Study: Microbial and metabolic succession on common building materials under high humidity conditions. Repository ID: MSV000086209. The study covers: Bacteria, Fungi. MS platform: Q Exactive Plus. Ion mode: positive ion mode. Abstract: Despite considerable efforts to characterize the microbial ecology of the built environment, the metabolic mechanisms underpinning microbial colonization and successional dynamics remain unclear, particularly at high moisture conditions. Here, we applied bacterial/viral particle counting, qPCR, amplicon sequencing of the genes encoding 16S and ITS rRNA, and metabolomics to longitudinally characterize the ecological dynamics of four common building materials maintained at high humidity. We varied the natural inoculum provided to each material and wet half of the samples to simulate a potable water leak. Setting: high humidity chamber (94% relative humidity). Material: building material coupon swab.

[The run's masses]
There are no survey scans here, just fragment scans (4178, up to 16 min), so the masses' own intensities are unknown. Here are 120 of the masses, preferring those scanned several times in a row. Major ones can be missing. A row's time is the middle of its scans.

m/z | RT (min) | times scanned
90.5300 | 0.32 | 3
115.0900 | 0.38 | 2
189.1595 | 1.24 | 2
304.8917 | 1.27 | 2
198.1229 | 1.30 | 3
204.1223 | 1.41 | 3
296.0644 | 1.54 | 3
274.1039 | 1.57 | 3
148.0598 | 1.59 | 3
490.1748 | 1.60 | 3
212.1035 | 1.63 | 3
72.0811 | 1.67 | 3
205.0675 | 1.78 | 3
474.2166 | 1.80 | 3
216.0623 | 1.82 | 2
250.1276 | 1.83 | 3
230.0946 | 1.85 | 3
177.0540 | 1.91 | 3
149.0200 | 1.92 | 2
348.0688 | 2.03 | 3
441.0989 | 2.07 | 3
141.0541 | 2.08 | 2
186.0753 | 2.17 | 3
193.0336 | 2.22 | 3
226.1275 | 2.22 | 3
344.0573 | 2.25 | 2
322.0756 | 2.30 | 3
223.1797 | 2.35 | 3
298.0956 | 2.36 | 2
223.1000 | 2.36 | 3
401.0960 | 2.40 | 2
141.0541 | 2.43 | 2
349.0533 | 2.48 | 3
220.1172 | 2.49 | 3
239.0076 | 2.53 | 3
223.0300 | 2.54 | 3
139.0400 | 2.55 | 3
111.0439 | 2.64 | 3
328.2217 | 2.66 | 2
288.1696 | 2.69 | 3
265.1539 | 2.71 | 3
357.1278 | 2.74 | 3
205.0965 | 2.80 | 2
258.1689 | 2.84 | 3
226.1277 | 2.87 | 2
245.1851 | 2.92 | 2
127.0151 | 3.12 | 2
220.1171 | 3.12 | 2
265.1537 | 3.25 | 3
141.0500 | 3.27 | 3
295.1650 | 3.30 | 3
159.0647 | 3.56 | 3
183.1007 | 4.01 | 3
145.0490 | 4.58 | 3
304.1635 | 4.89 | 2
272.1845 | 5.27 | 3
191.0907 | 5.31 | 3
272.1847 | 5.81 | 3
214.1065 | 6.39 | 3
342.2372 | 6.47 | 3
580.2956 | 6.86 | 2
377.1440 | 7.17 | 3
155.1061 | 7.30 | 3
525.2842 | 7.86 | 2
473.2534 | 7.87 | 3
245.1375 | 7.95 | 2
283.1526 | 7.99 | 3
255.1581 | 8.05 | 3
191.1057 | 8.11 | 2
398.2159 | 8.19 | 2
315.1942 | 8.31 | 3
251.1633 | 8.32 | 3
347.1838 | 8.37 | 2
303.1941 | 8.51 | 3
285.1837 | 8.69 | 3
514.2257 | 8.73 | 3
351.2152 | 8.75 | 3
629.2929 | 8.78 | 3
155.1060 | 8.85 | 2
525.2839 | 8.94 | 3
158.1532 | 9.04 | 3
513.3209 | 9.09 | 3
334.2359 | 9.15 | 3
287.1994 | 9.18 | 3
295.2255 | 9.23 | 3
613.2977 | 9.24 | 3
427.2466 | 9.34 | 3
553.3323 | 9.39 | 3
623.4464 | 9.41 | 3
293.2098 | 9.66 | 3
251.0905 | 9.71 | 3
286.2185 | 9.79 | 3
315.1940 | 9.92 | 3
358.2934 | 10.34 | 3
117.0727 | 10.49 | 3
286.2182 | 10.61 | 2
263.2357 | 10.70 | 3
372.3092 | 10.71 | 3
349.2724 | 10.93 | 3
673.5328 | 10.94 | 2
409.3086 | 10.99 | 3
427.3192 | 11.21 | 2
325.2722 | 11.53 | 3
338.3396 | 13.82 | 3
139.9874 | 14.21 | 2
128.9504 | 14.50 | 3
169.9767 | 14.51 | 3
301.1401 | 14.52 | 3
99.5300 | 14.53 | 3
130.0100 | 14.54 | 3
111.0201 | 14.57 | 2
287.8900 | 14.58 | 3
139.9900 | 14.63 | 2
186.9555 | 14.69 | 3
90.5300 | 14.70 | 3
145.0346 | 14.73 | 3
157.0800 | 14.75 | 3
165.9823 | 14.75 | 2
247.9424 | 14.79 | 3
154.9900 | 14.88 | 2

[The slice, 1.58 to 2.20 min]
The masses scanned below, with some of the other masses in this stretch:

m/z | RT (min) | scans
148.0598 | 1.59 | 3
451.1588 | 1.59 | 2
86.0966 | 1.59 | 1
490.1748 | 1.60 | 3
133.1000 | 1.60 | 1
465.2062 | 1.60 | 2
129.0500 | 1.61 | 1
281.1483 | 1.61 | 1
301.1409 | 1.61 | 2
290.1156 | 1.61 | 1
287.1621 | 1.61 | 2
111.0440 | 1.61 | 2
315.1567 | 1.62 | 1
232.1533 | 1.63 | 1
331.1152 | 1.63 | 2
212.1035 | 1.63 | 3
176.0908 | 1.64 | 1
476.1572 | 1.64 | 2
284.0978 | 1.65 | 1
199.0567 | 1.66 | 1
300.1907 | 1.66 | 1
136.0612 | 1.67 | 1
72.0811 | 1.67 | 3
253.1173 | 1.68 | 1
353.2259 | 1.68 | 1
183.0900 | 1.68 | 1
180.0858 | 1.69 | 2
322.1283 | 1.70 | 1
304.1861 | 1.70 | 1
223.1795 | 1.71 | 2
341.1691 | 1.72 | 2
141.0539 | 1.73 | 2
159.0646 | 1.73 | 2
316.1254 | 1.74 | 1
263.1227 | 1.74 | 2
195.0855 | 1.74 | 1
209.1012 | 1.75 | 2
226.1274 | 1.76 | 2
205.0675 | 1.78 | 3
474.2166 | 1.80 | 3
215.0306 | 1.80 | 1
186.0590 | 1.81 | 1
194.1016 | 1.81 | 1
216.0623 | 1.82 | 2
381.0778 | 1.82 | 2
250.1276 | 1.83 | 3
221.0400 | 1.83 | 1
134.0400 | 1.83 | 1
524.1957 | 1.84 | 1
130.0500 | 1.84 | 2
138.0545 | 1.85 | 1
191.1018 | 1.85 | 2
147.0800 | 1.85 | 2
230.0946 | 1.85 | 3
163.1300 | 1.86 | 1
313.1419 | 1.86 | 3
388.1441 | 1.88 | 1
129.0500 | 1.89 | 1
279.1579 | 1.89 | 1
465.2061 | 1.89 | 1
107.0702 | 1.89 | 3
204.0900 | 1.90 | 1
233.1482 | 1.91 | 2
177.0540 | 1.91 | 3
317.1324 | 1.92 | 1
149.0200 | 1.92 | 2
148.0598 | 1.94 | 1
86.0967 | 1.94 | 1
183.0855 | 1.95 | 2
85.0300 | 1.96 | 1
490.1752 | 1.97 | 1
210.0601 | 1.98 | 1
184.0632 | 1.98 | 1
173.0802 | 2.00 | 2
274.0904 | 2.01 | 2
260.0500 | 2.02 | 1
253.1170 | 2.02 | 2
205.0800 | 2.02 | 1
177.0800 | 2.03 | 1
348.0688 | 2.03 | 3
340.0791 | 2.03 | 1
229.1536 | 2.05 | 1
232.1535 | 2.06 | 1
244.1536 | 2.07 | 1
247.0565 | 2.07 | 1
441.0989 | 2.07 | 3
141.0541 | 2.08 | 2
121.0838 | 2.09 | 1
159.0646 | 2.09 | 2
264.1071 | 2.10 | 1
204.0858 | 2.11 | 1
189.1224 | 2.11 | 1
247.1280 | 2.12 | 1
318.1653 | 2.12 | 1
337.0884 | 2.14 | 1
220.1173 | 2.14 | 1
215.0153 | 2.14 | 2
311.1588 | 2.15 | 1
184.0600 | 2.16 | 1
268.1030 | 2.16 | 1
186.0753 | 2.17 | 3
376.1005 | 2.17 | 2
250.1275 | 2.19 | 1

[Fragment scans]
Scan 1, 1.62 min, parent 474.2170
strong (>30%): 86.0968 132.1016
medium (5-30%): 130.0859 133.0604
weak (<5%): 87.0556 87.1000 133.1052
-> Small ions: 132.1016 C6H14NO2+, 130.0859 C6H12NO2+, 86.0968 C5H12N+. Possible markers: 86.0968 (leucine or isoleucine immonium). No formula scored well. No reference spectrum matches.

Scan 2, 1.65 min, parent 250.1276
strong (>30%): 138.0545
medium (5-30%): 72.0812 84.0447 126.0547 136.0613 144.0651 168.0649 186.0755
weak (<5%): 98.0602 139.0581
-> [M+H]+ of C10H19NO6; best candidate, uncertain: CCOC1OC(CO)C(O)C(O)C1NC(C)=O. Estimated probability 0.64. Class: Organooxygen compounds.
Fragment ions: m/z 72.0812 C4H10N+; m/z 84.0447 C4H6NO+; m/z 98.0602 C5H8NO+; m/z 126.0547 C6H8NO2+; m/z 138.0545 C7H8NO2+; m/z 144.0651 C6H10NO3+; m/z 168.0649 C8H10NO3+; m/z 186.0755 C8H12NO4+
Ranked candidates for C10H19NO6 [M+H]+: 64% CCOC1OC(CO)C(O)C(O)C1NC(C)=O; 36% none of these

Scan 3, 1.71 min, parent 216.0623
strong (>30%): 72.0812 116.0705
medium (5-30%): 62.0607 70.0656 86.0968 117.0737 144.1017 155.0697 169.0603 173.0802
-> [M+H]+ of C5H14NO6P, probably glycerol-3-phosphoethanolamine, NCCOP(=O)(O)OCC(O)CO. Estimated probability 0.83.
Fragment ions: m/z 62.0607 C2H8NO+; m/z 70.0656 C4H8N+; m/z 72.0812 C4H10N+; m/z 86.0968 C5H12N+; m/z 116.0705 C5H10NO2+
Ranked candidates for C5H14NO6P [M+H]+: 83% glycerol-3-phosphoethanolamine, NCCOP(=O)(O)OCC(O)CO; 17% none of these

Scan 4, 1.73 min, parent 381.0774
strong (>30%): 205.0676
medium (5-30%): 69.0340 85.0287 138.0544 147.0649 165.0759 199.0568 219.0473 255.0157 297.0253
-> Small ions: 85.0287 C4H5O2+, 69.0340 C4H5O+. No formula scored well. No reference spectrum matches.

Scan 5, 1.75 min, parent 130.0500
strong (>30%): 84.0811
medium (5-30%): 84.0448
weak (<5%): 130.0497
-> Composition C5H8NO3+; not identified further. May be an in-source fragment. Much of the strong signal is not assigned to this ion.

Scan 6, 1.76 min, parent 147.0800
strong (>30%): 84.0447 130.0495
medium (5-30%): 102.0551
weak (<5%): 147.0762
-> No formula scored well. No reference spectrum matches.

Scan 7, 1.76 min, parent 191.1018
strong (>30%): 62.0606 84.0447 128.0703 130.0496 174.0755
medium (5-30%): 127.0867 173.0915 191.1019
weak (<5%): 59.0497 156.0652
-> [M+H]+ of C7H14N2O4; best candidate, uncertain: n5-(2-hydroxyethyl)-l-glutamine, NC(CCC(=O)NCCO)C(=O)O. Estimated probability 0.65. Class: Carboxylic acids and derivatives.
Fragment ions: m/z 62.0606 C2H8NO+; m/z 84.0447 C4H6NO+; m/z 127.0867 C6H11N2O+ (CH2O2 + H2O lost); m/z 128.0703 C6H10NO2+ (CH5NO2 lost); m/z 130.0496 C5H8NO3+ (C2H7NO lost); m/z 173.0915 C7H13N2O3+ (H2O lost); m/z 174.0755 C7H12NO4+ (NH3 lost); m/z 191.1019 precursor
Ranked candidates for C7H14N2O4 [M+H]+: 65% n5-(2-hydroxyethyl)-l-glutamine, NC(CCC(=O)NCCO)C(=O)O; 12% 2-amino-5-(2-aminoethoxy)-5-oxopentanoic acid, NCCOC(=O)CCC(N)C(=O)O; 23% none of these

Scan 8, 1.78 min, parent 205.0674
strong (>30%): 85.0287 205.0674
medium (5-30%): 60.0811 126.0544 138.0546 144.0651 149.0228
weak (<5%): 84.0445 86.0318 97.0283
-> Likely Mannitol, OCC(O)C(O)C(O)C(O)CO or a close isomer (C6H14O6, [M+Na]+).

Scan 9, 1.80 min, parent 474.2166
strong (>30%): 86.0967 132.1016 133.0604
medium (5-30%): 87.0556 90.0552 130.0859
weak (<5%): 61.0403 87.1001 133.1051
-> Small ions: 132.1016 C6H14NO2+, 130.0859 C6H12NO2+, 90.0552 C3H8NO2+, 87.0556 C3H7N2O+, 86.0967 C5H12N+. Possible markers: 86.0967 (leucine or isoleucine immonium). No formula scored well. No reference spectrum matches.

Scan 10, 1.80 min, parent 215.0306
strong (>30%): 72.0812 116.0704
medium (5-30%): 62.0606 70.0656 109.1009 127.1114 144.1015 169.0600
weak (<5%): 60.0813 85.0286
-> No formula scored well. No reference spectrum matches.

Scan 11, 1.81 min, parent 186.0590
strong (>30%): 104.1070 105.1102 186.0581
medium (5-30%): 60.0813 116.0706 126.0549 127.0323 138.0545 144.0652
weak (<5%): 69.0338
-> Small ions: 126.0549 C6H8NO2+, 60.0813 C3H10N+. No formula scored well. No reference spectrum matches.

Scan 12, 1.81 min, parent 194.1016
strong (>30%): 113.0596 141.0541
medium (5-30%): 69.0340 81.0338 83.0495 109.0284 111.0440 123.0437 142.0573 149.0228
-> C7H16NO5+; most likely C7H12O5 as [M+NH4]+. No structure assigned. Estimated probability 0.99.
Fragment ions: m/z 69.0340 C4H5O+; m/z 81.0338 C5H5O+; m/z 83.0495 C5H7O+; m/z 109.0284 C6H5O2+; m/z 111.0440 C6H7O2+; m/z 113.0596 C6H9O2+; m/z 123.0437 C7H7O2+; m/z 141.0541 C7H9O3+ (2 H2O + NH3 lost)

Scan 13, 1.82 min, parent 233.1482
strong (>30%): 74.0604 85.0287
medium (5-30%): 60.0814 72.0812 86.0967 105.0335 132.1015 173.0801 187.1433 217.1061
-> C10H21N2O4+; most likely C10H20N2O4 as [M+H]+. No structure assigned. Estimated probability 0.97. Class: Carboxylic acids and derivatives.
Fragment ions: m/z 60.0814 C3H10N+; m/z 72.0812 C4H10N+; m/z 74.0604 C3H8NO+; m/z 85.0287 C4H5O2+; m/z 86.0967 C5H12N+; m/z 105.0335 C7H5O+; m/z 132.1015 C6H14NO2+; m/z 173.0801 C8H13O4+ (C2H8N2 lost); m/z 187.1433 C9H19N2O2+ (CH2O2 lost)

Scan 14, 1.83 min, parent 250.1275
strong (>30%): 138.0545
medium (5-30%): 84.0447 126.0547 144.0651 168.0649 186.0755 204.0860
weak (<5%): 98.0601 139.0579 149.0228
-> [M+H]+ of C10H19NO6; best candidate, uncertain: CCOC1OC(CO)C(O)C(O)C1NC(C)=O. Estimated probability 0.66. Class: Organooxygen compounds.
Fragment ions: m/z 84.0447 C4H6NO+; m/z 98.0601 C5H8NO+; m/z 126.0547 C6H8NO2+; m/z 138.0545 C7H8NO2+; m/z 144.0651 C6H10NO3+; m/z 168.0649 C8H10NO3+; m/z 186.0755 C8H12NO4+; m/z 204.0860 C8H14NO5+ (C2H6O lost)
Ranked candidates for C10H19NO6 [M+H]+: 66% CCOC1OC(CO)C(O)C(O)C1NC(C)=O; 34% none of these

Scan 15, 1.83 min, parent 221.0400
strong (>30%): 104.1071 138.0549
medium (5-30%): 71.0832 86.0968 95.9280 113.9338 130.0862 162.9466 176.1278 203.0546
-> No formula scored well. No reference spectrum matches.

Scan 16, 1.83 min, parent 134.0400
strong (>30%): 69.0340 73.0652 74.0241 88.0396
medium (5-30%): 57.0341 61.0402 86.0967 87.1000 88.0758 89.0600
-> Small ions: 89.0600 C4H9O2+, 73.0652 C4H9O+, 57.0341 C3H5O+. No formula scored well. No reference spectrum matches.

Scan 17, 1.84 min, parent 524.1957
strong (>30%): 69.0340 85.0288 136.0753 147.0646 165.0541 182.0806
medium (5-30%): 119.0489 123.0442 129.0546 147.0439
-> The ion is best explained as C21H34NO14+.
Fragment ions: m/z 69.0340 C4H5O+; m/z 85.0288 C4H5O2+; m/z 119.0489 C8H7O+; m/z 123.0442 C7H7O2+; m/z 129.0546 C6H9O3+; m/z 147.0439 C9H7O2+; m/z 147.0646 C6H11O4+; m/z 165.0541 C9H9O3+; m/z 182.0806 C9H12NO3+

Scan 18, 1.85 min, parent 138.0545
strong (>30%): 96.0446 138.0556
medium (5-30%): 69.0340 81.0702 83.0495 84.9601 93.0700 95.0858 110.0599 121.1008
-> Composition C7H8NO2+; not identified further. May be an in-source fragment. Estimated probability 0.95.
Fragment ions: m/z 69.0340 C4H5O+ (C3H3NO lost); m/z 83.0495 C5H7O+ (C2HNO lost); m/z 96.0446 C5H6NO+ (C2H2O lost); m/z 110.0599 C6H8NO+ (CO lost); m/z 138.0556 precursor

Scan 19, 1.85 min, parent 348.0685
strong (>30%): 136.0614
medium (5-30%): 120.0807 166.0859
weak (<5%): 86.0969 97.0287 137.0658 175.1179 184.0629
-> Likely 3'-AMP, Nc1ncnc2c1ncn2C1OC(CO)C(OP(=O)(O)O)C1O or a close isomer (C10H14N5O7P, [M+H]+). Estimated probability 0.75. Class: Purine nucleotides.
Fragment ions: m/z 86.0969 C5H12N+; m/z 120.0807 C8H10N+; m/z 136.0614 C5H6N5+

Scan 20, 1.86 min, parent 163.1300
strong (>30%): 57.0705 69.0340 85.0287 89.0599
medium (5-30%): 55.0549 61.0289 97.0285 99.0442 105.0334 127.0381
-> Small ions: 89.0599 C4H9O2+. Possible markers: 89.0599 (polyethylene glycol unit). No formula scored well. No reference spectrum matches.

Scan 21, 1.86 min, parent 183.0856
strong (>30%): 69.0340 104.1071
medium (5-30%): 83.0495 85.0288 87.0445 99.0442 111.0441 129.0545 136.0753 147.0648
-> Likely Mannitol, OCC(O)C(O)C(O)C(O)CO or a close isomer (C6H14O6, [M+H]+). Estimated probability 0.88. Class: Organooxygen compounds.
Fragment ions: m/z 69.0340 C4H5O+; m/z 83.0495 C5H7O+; m/z 85.0288 C4H5O2+; m/z 87.0445 C4H7O2+; m/z 99.0442 C5H7O2+; m/z 111.0441 C6H7O2+; m/z 129.0545 C6H9O3+ (3 H2O lost); m/z 147.0648 C6H11O4+ (2 H2O lost)

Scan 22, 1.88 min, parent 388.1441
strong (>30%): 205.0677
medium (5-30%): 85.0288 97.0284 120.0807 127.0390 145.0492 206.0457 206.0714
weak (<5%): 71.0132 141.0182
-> C13H26NO12+; most likely C13H22O12 as [M+NH4]+. No structure assigned. Much of the strong signal is not assigned to this ion.

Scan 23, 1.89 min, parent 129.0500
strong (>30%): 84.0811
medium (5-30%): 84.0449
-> No formula scored well. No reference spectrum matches.

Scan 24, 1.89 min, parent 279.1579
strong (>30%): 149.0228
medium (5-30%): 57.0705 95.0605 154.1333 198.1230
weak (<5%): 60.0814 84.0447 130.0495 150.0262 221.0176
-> C16H23O4+; most likely C16H22O4 as [M+H]+. No structure assigned. Estimated probability 0.74. Class: Benzene and substituted derivatives. A better scan would help confirm this.
Fragment ions: m/z 57.0705 C4H9+; m/z 149.0228 C8H5O3+

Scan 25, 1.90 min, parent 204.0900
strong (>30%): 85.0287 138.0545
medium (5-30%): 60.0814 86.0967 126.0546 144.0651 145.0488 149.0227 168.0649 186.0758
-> Small ions: 86.0967 C5H12N+, 60.0814 C3H10N+. No formula scored well. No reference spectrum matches.

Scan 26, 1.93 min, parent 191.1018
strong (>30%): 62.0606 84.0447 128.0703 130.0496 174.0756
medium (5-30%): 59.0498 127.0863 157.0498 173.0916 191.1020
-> [M+H]+ of C7H14N2O4; best candidate, uncertain: n5-(2-hydroxyethyl)-l-glutamine, NC(CCC(=O)NCCO)C(=O)O. Estimated probability 0.63. Class: Carboxylic acids and derivatives.
Fragment ions: m/z 59.0498 C3H7O+; m/z 62.0606 C2H8NO+; m/z 84.0447 C4H6NO+; m/z 127.0863 C6H11N2O+ (CH2O2 + H2O lost); m/z 128.0703 C6H10NO2+ (CH5NO2 lost); m/z 130.0496 C5H8NO3+ (C2H7NO lost); m/z 173.0916 C7H13N2O3+ (H2O lost); m/z 174.0756 C7H12NO4+ (NH3 lost); m/z 191.1020 precursor
Ranked candidates for C7H14N2O4 [M+H]+: 63% n5-(2-hydroxyethyl)-l-glutamine, NC(CCC(=O)NCCO)C(=O)O; 12% 2-amino-5-(2-aminoethoxy)-5-oxopentanoic acid, NCCOC(=O)CCC(N)C(=O)O; 25% none of these

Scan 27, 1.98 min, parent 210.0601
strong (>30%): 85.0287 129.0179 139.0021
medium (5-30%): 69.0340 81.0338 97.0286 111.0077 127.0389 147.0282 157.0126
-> C6H12NO7+; most likely C6H8O7 as [M+NH4]+. No structure assigned. Estimated probability 0.97.
Fragment ions: m/z 69.0340 C4H5O+; m/z 81.0338 C5H5O+; m/z 85.0287 C4H5O2+; m/z 97.0286 C5H5O2+; m/z 111.0077 C5H3O3+; m/z 129.0179 C5H5O4+; m/z 147.0282 C5H7O5+ (CH5NO2 lost); m/z 157.0126 C6H5O5+ (2 H2O + NH3 lost)
Ranked candidates for C6H8O7 [M+NH4]+: 49% Citric acid, O=C(O)CC(O)(CC(=O)O)C(=O)O; 5% 2-(dioxiran-3-ylmethyl)-2-hydroxybutanedioic acid, O=C(O)CC(O)(CC1OO1)C(=O)O; 3% 4,5-dehydro-glucuronic acid, O=C(O)C1=C(O)C(O)C(O)C(O)O1; 3% Glucaro-1,4-lactone, O=C1OC(C(O)C(=O)O)C(O)C1O; 40% none of these

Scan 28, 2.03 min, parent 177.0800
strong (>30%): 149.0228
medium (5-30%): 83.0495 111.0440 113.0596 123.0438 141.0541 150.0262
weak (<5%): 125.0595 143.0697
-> Small ions: 123.0438 C7H7O2+, 111.0440 C6H7O2+, 83.0495 C5H7O+. No formula scored well. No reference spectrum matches.

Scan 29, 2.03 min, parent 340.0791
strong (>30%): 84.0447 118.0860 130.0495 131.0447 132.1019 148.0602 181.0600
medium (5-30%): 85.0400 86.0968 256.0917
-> Tentative formulas, best first: C10H18N3O8S+, score 0.60. If right, neutral C10H17N3O8S, [M+H]+. Under C10H18N3O8S+: fragments: 256.0917 C10H14N3O5+, 181.0600 C8H9N2O3+, 148.0602 C5H10NO4+, 132.1019 C6H14NO2+, 131.0447 C4H7N2O3+, 130.0495 C5H8NO3+, 118.0860 C5H12NO2+, 86.0968 C5H12N+, 85.0400 C3H5N2O+, 84.0447 C4H6NO+. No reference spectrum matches.

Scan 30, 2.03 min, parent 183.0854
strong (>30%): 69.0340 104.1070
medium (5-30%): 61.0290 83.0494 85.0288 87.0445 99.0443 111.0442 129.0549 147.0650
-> Likely Mannitol, OCC(O)C(O)C(O)C(O)CO or a close isomer (C6H14O6, [M+H]+). Estimated probability 0.88. Class: Organooxygen compounds.
Fragment ions: m/z 61.0290 C2H5O2+; m/z 69.0340 C4H5O+; m/z 83.0494 C5H7O+; m/z 85.0288 C4H5O2+; m/z 87.0445 C4H7O2+; m/z 99.0443 C5H7O2+; m/z 111.0442 C6H7O2+; m/z 129.0549 C6H9O3+ (3 H2O lost); m/z 147.0650 C6H11O4+ (2 H2O lost)

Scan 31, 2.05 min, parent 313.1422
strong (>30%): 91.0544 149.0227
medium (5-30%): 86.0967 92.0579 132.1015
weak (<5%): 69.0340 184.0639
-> Small ions: 91.0544 C7H7+, 86.0967 C5H12N+. Possible markers: 91.0544 (benzyl or tropylium). No formula scored well. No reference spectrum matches.

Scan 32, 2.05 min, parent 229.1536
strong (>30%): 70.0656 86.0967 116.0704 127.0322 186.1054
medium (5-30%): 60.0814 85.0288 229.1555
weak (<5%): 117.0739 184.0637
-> Tentatively H-Ile-Pro-OH, CCC(C)C(N)C(=O)N1CCCC1C(=O)O or a related isomer (C11H20N2O3, [M+H]+). Estimated probability 0.52. Class: Carboxylic acids and derivatives.
Fragment ions: m/z 60.0814 C3H10N+; m/z 70.0656 C4H8N+; m/z 85.0288 C4H5O2+; m/z 86.0967 C5H12N+; m/z 116.0704 C5H10NO2+; m/z 229.1555 precursor
Ranked candidates for C11H20N2O3 [M+H]+: 15% H-Ile-Pro-OH, CCC(C)C(N)C(=O)N1CCCC1C(=O)O; 9% Leucylproline, CC(C)CC(N)C(=O)N1CCCC1C(=O)O; 76% none of these

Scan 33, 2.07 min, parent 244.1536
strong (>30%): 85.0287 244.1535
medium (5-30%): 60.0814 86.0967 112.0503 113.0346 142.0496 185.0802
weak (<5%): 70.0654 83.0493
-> Fragments are those of a acylcarnitine. Mass fits CAR 5:1, C12H21NO4, as [M+H]+. Double-bond position and branching are not determined.
Fragment ions: m/z 60.0814 C3H10N+; m/z 83.0493 C5H7O+; m/z 85.0287 C4H5O2+; m/z 86.0967 C5H12N+; m/z 142.0496 C6H8NO3+; m/z 185.0802 C9H13O4+ (C3H9N lost); m/z 244.1535 precursor

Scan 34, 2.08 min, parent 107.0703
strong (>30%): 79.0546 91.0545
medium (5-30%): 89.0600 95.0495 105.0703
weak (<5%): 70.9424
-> Composition C4H11O3+; not identified further. A better scan would help confirm this. Much of the strong signal is not assigned to this ion.

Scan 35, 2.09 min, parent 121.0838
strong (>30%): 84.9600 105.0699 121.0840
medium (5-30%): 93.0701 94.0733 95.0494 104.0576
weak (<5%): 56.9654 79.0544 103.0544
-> Mass differences fit NH3 to 104.0576. No formula scored well. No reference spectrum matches.

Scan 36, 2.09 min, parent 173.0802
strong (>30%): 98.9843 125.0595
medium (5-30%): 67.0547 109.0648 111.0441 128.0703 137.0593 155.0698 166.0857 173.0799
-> Composition C8H13O4+; not identified further. Estimated probability 0.99.
Fragment ions: m/z 67.0547 C5H7+; m/z 109.0648 C7H9O+ (CH2O2 + H2O lost); m/z 111.0441 C6H7O2+ (C2H6O2 lost); m/z 125.0595 C7H9O2+ (CH4O2 lost); m/z 137.0593 C8H9O2+ (2 H2O lost); m/z 155.0698 C8H11O3+ (H2O lost); m/z 173.0799 precursor

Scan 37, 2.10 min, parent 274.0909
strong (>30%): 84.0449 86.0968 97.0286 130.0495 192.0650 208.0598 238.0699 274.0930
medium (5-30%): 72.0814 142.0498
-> Best ion formula, uncertain: C11H16NO7+. A better scan would help confirm this. Estimated probability 0.70.
Fragment ions: m/z 72.0814 C4H10N+; m/z 84.0449 C4H6NO+; m/z 86.0968 C5H12N+; m/z 97.0286 C5H5O2+; m/z 130.0495 C5H8NO3+; m/z 142.0498 C6H8NO3+; m/z 192.0650 C10H10NO3+; m/z 208.0598 C10H10NO4+; m/z 238.0699 C11H12NO5+ (2 H2O lost); m/z 274.0930 precursor

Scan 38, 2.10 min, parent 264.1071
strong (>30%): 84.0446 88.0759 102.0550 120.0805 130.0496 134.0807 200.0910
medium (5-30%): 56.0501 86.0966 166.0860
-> C10H18NO7+; most likely C10H17NO7 as [M+H]+. No structure assigned. Estimated probability 0.97. Class: Carboxylic acids and derivatives.
Fragment ions: m/z 56.0501 C3H6N+; m/z 84.0446 C4H6NO+; m/z 86.0966 C5H12N+; m/z 88.0759 C4H10NO+; m/z 102.0550 C4H8NO2+; m/z 120.0805 C8H10N+; m/z 130.0496 C5H8NO3+; m/z 134.0807 C5H12NO3+; m/z 166.0860 C9H12NO2+; m/z 200.0910 C9H14NO4+ (CH2O2 + H2O lost)

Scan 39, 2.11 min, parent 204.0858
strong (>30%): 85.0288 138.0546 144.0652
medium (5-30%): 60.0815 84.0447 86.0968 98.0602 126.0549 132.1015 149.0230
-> [M+H-H2O]+ of C8H15NO6; best candidate, uncertain: N-acetylglucosamine, CC(=O)NC1C(O)OC(CO)C(O)C1O. Estimated probability 0.55. Class: Organooxygen compounds.
Fragment ions: m/z 60.0815 C3H10N+; m/z 84.0447 C4H6NO+; m/z 85.0288 C4H5O2+; m/z 86.0968 C5H12N+; m/z 98.0602 C5H8NO+; m/z 126.0549 C6H8NO2+ (C2H6O3 lost); m/z 132.1015 C6H14NO2+ (C2O3 lost); m/z 138.0546 C7H8NO2+; m/z 144.0652 C6H10NO3+ (C2H4O2 lost)
Ranked candidates: 55% N-acetylglucosamine, CC(=O)NC1C(O)OC(CO)C(O)C1O as [M+H-H2O]+; 9% N-Acetyl-glucopyranosylamine, CC(=O)NC1OC(CO)C(O)C(O)C1O as [M+H-H2O]+; 3% CC1=NC2C(O1)OC(CO)C(O)C2O as [M+H]+; 33% none of these

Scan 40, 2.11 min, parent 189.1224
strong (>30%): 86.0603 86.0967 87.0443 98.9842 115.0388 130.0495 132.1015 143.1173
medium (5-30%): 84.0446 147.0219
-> C8H17N2O3+; most likely C8H16N2O3 as [M+H]+. No structure assigned. Estimated probability 0.87.
Fragment ions: m/z 84.0446 C4H6NO+; m/z 86.0603 C4H8NO+; m/z 86.0967 C5H12N+; m/z 87.0443 C4H7O2+; m/z 115.0388 C5H7O3+ (C3H10N2 lost); m/z 130.0495 C5H8NO3+ (C3H9N lost); m/z 132.1015 C6H14NO2+ (C2H3NO lost); m/z 143.1173 C7H15N2O+ (CH2O2 lost)

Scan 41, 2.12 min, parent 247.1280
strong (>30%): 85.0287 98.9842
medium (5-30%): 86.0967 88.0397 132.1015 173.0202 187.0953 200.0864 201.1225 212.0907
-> C10H19N2O5+; most likely C10H18N2O5 as [M+H]+. No structure assigned. Estimated probability 0.98. Class: Carboxylic acids and derivatives.
Fragment ions: m/z 85.0287 C4H5O2+; m/z 86.0967 C5H12N+; m/z 88.0397 C3H6NO2+; m/z 132.1015 C6H14NO2+; m/z 187.0953 C9H15O4+ (CH4N2O lost); m/z 201.1225 C9H17N2O3+ (CH2O2 lost); m/z 212.0907 C10H14NO4+ (H2O + NH3 lost)

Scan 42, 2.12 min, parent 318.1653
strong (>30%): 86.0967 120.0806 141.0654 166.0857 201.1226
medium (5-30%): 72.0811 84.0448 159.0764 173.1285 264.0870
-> C13H24N3O6+; most likely C13H23N3O6 as [M+H]+. No structure assigned. Estimated probability 0.99.
Fragment ions: m/z 72.0811 C4H10N+; m/z 84.0448 C4H6NO+; m/z 86.0967 C5H12N+; m/z 120.0806 C8H10N+; m/z 141.0654 C6H9N2O2+; m/z 159.0764 C6H11N2O3+; m/z 166.0857 C9H12NO2+; m/z 173.1285 C8H17N2O2+; m/z 201.1226 C9H17N2O3+

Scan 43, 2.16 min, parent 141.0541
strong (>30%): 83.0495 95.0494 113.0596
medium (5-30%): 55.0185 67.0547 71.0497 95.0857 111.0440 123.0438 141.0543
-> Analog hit: 4-Hydroxy-2,5-Dimethylfuran-3(2h)-One | CC1=C(O)C(=O)C(C)O1 | [M+H]+ | delta +12.0000 | +C. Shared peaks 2, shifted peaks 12. That gives C7H8O3 ([M+H]+). Treat the relationship as a lead only.
Fragment ions: m/z 55.0185 C3H3O+ (C4H6O2 lost); m/z 67.0547 C5H7+ (C2H2O3 lost); m/z 71.0497 C4H7O+ (C3H2O2 lost); m/z 83.0495 C5H7O+ (C2H2O2 lost); m/z 95.0494 C6H7O+ (CH2O2 lost); m/z 111.0440 C6H7O2+ (CH2O lost); m/z 113.0596 C6H9O2+ (CO lost); m/z 123.0438 C7H7O2+ (H2O lost); m/z 141.0543 precursor

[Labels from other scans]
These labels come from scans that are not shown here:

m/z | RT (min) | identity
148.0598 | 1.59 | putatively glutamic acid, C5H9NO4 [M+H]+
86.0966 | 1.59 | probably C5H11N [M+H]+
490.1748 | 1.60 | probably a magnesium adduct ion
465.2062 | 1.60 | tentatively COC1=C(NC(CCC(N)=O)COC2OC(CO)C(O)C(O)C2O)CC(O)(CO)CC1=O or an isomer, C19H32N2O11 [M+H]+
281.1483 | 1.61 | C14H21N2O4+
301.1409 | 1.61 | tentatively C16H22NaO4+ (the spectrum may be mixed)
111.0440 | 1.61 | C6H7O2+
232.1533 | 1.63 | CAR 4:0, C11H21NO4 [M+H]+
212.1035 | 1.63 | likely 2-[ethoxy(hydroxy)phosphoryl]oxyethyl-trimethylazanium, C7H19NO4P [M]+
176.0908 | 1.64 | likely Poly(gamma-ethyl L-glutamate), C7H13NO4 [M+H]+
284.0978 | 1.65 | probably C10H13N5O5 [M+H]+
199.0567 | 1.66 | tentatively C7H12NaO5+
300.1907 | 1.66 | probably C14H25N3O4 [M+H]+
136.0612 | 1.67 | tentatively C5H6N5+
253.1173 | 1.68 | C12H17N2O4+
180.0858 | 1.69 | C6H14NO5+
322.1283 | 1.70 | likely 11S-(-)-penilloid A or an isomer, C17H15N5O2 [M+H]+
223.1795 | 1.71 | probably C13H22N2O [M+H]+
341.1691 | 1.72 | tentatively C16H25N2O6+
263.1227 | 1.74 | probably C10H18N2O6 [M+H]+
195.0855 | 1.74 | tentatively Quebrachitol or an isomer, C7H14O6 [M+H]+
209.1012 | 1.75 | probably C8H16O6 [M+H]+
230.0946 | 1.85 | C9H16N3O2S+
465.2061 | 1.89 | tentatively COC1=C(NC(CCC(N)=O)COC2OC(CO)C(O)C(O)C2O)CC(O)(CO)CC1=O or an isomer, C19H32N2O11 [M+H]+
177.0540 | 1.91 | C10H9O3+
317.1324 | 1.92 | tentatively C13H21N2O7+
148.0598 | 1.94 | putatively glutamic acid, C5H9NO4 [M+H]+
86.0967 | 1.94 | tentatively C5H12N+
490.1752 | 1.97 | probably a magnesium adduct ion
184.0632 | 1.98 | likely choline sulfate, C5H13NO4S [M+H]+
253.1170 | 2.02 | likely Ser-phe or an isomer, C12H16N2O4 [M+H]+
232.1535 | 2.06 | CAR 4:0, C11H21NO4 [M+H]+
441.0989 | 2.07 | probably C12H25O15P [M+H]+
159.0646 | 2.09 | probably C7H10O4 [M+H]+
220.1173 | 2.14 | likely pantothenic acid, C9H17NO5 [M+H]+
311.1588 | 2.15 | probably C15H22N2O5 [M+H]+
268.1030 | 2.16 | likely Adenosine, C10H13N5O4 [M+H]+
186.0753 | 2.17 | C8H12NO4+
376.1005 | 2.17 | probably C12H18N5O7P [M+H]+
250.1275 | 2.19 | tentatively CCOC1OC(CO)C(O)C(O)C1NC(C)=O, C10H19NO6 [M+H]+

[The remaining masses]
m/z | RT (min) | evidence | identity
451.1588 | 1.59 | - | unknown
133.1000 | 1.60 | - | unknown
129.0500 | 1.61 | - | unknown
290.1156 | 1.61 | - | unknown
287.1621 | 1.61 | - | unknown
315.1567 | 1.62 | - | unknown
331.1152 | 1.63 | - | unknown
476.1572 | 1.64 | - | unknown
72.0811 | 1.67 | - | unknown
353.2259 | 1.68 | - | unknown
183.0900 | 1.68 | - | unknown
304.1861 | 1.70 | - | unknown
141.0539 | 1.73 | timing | probably [M+H-2H2O]+ of the molecule that gives 194.1016 (C7H12O5)
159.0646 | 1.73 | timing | probably [M+H-2H2O]+ of the molecule that gives 195.0855 (tentatively Quebrachitol or an isomer)
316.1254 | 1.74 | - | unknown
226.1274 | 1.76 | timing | probably [M+NH4]+ of the molecule that gives 209.1012 (C8H16O6)
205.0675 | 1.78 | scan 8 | likely Mannitol or an isomer, C6H14O6 [M+Na]+
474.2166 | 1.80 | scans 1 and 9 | unknown
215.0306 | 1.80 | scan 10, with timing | probably [M+K]+ of the molecule that gives 194.1016 (C7H12O5)
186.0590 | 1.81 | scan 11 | unknown
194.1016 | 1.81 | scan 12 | probably C7H12O5 [M+NH4]+
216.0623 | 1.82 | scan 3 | likely glycerol-3-phosphoethanolamine, C5H14NO6P [M+H]+
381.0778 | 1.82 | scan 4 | unknown
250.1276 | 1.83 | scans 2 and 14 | tentatively CCOC1OC(CO)C(O)C(O)C1NC(C)=O, C10H19NO6 [M+H]+
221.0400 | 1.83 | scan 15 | unknown
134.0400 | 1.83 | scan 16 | unknown
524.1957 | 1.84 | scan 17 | C21H34NO14+
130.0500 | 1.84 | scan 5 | probably C5H8NO3+ (the spectrum may be mixed)
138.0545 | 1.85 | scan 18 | C7H8NO2+
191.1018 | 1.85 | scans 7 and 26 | tentatively n5-(2-hydroxyethyl)-l-glutamine, C7H14N2O4 [M+H]+
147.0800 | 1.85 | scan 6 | unknown
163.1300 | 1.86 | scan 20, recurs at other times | unknown (perhaps background, or a peak's tail)
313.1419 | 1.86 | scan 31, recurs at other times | unknown (perhaps background, or a peak's tail)
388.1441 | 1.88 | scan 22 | probably C13H22O12 [M+NH4]+ (the spectrum may be mixed)
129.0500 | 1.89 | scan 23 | unknown
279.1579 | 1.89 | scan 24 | probably C16H22O4 [M+H]+
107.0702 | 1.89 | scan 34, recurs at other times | probably C4H11O3+ (the spectrum may be mixed) (perhaps background, or a peak's tail)
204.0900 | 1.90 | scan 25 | unknown
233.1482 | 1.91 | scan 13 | probably C10H20N2O4 [M+H]+
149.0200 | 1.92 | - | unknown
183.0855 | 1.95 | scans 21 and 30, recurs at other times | likely Mannitol or an isomer, C6H14O6 [M+H]+ (perhaps background, or a peak's tail)
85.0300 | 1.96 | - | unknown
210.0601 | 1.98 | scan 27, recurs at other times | probably C6H8O7 [M+NH4]+ (perhaps background, or a peak's tail)
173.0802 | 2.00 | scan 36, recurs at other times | C8H13O4+ (perhaps background, or a peak's tail)
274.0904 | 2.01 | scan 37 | tentatively C11H16NO7+
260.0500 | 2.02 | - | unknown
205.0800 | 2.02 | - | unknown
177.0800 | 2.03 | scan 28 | unknown
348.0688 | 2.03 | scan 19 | likely 3'-AMP or an isomer, C10H14N5O7P [M+H]+
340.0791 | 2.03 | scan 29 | unknown
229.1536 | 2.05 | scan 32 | tentatively H-Ile-Pro-OH or an isomer, C11H20N2O3 [M+H]+
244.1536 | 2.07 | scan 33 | CAR 5:1, C12H21NO4 [M+H]+
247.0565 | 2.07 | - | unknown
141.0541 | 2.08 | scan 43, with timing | probably [M+H-H2O]+ of the molecule that gives 159.0646 (C7H10O4)
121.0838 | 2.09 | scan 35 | unknown
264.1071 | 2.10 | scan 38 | probably C10H17NO7 [M+H]+
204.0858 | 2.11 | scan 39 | tentatively N-acetylglucosamine, C8H15NO6 [M+H-H2O]+
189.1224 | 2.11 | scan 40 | probably C8H16N2O3 [M+H]+
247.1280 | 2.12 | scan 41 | probably C10H18N2O5 [M+H]+
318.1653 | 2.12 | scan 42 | probably C13H23N3O6 [M+H]+
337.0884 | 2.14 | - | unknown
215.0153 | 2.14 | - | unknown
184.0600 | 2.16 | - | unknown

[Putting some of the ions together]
- At 1.74 min, 2 masses probably come from one molecule, tentatively Quebrachitol or an isomer (C7H14O6): 195.0855 [M+H]+ and 159.0646 [M+H-2H2O]+.
- At 1.75 min, 2 masses probably come from one molecule, C8H16O6: 209.1012 [M+H]+ and 226.1274 [M+NH4]+.
- At 1.81 min, 3 masses probably come from one molecule, C7H12O5: 194.1016 [M+NH4]+, 215.0306 [M+K]+ and 141.0539 [M+H-2H2O]+.
- At 2.09 min, 2 masses probably come from one molecule, C7H10O4: 159.0646 [M+H]+ and 141.0541 [M+H-H2O]+.